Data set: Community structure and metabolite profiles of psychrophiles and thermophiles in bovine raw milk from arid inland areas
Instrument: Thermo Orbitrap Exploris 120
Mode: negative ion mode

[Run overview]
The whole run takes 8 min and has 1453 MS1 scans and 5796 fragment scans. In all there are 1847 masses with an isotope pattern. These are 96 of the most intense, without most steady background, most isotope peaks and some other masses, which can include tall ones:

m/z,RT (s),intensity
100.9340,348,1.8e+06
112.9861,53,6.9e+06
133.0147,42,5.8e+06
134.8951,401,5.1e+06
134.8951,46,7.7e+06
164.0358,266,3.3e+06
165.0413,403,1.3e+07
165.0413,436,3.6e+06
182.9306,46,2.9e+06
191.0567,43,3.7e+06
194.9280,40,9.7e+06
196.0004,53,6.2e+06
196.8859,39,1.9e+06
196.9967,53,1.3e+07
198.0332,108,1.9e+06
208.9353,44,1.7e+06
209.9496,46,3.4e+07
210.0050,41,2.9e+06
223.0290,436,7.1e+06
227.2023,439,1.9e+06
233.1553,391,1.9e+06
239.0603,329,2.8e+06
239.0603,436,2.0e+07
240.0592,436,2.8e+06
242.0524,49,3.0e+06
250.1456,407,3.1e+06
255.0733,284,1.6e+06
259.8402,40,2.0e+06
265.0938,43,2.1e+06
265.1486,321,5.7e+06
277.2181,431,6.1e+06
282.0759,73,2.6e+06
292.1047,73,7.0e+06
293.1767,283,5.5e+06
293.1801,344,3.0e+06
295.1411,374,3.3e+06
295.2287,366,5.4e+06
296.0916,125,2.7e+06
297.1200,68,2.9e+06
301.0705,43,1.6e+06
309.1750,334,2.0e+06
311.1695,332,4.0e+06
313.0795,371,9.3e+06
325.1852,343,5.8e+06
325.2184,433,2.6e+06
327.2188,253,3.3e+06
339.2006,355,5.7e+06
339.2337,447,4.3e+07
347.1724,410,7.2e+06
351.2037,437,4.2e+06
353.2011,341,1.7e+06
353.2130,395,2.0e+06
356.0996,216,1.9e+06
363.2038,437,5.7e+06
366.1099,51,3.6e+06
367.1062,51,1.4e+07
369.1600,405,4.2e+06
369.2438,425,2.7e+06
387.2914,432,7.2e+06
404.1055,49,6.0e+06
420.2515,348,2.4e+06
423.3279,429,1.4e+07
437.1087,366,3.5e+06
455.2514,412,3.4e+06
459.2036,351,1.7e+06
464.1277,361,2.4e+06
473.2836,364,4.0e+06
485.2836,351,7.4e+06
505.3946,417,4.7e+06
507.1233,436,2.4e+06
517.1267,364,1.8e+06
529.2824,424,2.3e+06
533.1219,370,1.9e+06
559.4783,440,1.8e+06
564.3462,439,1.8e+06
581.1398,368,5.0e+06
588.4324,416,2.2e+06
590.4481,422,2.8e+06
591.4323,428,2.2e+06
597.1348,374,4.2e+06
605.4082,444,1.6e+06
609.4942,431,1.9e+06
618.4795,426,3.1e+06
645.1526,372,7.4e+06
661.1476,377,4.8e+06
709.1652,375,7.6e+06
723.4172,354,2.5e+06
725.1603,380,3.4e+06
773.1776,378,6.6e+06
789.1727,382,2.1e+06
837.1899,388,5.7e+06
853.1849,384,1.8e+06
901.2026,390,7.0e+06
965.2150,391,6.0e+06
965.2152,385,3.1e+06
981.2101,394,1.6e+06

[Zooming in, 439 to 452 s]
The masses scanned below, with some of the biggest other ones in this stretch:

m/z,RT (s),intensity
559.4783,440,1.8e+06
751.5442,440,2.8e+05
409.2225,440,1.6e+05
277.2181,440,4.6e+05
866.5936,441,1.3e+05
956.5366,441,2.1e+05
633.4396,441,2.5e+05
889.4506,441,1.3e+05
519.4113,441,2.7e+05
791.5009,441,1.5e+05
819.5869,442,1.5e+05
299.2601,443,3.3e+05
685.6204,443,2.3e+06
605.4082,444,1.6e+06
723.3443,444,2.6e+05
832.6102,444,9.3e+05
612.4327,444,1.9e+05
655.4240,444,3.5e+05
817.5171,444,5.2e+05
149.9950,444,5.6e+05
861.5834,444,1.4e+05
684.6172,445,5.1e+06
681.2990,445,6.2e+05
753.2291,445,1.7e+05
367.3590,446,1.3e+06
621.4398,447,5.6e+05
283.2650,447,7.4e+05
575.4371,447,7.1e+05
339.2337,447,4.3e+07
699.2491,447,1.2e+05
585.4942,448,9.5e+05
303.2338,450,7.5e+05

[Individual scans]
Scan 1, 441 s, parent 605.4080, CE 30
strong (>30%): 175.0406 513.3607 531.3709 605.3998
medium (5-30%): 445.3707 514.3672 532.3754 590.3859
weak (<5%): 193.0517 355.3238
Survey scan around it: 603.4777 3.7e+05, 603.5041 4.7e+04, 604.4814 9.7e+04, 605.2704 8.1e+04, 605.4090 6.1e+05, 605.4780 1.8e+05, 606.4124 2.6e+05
The ion is C35H57O8-.
Assigned peaks:
  590.3859 C34H54O8-•
  531.3709 C32H51O6-
  513.3607 C32H49O5-
  445.3707 C29H49O3-
  193.0517 C10H9O4-
  175.0406 C10H7O3-

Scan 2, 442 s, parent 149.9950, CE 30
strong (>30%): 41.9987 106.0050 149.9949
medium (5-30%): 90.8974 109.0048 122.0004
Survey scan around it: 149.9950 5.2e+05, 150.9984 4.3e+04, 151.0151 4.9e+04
Likely formula C5HN3O3 ([M-H]-, ion C5N3O3-).

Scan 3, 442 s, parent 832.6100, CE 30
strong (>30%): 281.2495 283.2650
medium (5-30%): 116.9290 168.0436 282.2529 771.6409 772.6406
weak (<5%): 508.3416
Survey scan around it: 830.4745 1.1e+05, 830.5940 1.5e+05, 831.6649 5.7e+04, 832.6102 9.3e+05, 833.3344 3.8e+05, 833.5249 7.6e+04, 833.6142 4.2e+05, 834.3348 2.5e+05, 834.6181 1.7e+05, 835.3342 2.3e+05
Lipid PC 36:1 (C44H86NO8P, [M+HCOO]-); chains and positions are not fixed.
Assigned peaks:
  508.3416 C25H51NO7P-
  283.2650 C18H35O2-
  281.2495 C18H33O2-
  168.0436 C4H11NO4P-

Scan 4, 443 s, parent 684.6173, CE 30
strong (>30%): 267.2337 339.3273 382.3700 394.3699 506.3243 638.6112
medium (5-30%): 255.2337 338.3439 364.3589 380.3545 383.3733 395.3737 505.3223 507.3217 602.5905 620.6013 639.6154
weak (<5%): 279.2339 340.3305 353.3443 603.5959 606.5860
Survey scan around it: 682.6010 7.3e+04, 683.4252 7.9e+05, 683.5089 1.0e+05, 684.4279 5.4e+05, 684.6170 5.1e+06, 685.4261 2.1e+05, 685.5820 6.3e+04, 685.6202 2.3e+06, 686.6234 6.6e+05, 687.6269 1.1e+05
The ion is C41H82NO6-. Likely class: Sphingolipids.
Assigned peaks:
  638.6112 C40H80NO4-
  620.6013 C40H78NO3-
  606.5860 C39H76NO3-
  602.5905 C40H76NO2-
  394.3699 C25H48NO2-
  382.3700 C24H48NO2-
  380.3545 C24H46NO2-
  364.3589 C24H46NO-
  339.3273 C22H43O2-
  338.3439 C22H44NO-
  267.2337 C17H31O2-
  255.2337 C16H31O2-

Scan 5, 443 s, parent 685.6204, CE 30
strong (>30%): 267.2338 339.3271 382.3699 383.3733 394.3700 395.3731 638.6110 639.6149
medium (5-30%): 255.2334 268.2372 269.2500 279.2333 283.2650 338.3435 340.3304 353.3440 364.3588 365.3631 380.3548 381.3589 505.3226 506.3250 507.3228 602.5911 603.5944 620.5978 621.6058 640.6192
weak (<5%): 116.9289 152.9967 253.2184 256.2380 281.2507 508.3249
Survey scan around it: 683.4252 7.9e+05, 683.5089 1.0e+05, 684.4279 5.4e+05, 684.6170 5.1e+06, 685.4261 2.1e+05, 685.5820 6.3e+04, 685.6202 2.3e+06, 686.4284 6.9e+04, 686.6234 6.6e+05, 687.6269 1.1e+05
The ion is C41H82NO6-. Likely class: Sphingolipids. What was isolated is the M+1 isotope of that ion.

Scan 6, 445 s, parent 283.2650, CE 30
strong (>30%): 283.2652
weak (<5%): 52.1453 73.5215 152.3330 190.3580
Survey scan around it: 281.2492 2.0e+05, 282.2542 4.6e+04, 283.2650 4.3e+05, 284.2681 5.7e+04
The ion is C18H35O2-. A better scan would help confirm this.

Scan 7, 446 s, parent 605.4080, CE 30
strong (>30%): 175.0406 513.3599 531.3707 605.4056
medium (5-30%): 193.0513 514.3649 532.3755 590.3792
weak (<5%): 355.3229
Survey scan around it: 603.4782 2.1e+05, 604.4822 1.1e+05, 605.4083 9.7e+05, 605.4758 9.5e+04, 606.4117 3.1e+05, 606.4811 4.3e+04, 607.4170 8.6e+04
The ion is C35H57O8-.
Assigned peaks:
  605.4056 C35H57O8- precursor
  531.3707 C32H51O6-
  513.3599 C32H49O5-
  355.3229 C22H43O3-
  193.0513 C10H9O4-
  175.0406 C10H7O3-

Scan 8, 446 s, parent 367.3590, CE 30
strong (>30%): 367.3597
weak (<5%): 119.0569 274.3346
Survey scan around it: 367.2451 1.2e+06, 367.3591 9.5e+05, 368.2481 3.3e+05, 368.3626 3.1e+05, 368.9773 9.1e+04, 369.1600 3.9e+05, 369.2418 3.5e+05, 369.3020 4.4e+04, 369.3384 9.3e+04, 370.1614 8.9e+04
Tentative composition C24H47O2-. A better scan would help confirm this. The spectrum may be mixed.

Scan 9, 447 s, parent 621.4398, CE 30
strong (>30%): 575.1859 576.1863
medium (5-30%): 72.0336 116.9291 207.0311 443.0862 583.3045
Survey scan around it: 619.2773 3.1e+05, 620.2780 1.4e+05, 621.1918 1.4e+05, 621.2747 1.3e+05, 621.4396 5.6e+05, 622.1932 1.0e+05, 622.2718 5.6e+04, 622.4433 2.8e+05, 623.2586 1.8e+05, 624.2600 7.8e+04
Tentative composition C36H61O8-. Some main peaks are unassigned, so the spectrum may be mixed.

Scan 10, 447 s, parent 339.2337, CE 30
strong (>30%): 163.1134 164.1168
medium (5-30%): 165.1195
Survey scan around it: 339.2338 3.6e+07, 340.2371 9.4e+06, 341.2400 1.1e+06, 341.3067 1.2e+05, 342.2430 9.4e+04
[M-H]- of C23H32O2, probably 2,2`-Methylenebis(6-tert-butyl-p-cresol), Cc1cc(Cc2cc(C)cc(C(C)(C)C)c2O)c(O)c(C(C)(C)C)c1. Some main peaks are unassigned, so the spectrum may be mixed.

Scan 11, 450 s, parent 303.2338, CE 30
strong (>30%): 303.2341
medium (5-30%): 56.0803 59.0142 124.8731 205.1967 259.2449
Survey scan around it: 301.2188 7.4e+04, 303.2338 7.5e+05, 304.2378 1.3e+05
Likely formula C20H32O2 ([M-H]-, ion C20H31O2-).
Assigned peaks:
  303.2341 C20H31O2- precursor
  259.2449 C19H31-
  205.1967 C15H25-
  59.0142 C2H3O2-

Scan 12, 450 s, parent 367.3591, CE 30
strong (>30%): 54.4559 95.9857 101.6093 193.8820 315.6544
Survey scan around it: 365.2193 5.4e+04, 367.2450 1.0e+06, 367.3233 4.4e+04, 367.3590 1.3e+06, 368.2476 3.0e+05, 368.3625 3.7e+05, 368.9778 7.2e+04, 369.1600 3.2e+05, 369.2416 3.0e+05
Tentative composition C24H47O2-. A better scan would help confirm this. Some main peaks are unassigned, so the spectrum may be mixed.

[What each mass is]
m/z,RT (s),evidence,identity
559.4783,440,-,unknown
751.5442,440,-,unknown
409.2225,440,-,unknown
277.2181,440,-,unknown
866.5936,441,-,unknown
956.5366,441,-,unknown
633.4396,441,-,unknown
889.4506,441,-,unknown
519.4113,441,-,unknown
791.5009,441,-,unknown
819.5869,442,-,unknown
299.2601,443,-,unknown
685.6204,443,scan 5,perhaps an isotope peak of C41H82NO6-
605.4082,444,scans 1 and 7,C35H57O8-
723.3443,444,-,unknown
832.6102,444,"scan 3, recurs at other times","PC 36:1, C44H86NO8P [M+HCOO]- (perhaps background, or a peak's tail)"
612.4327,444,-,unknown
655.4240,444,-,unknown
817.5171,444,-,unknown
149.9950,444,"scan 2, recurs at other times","probably C5HN3O3 [M-H]- (perhaps background, or a peak's tail)"
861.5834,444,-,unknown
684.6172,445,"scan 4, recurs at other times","C41H82NO6- (perhaps background, or a peak's tail)"
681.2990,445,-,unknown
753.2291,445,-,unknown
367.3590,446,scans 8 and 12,tentatively C24H47O2- (the spectrum may be mixed)
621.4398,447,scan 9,tentatively C36H61O8- (the spectrum may be mixed)
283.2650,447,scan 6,probably C18H35O2-
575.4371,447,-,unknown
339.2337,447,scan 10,"likely 2,2`-Methylenebis(6-tert-butyl-p-cresol), C23H32O2 [M-H]- (the spectrum may be mixed), usually a lab contaminant"
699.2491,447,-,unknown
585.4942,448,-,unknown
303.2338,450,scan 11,probably C20H32O2 [M-H]-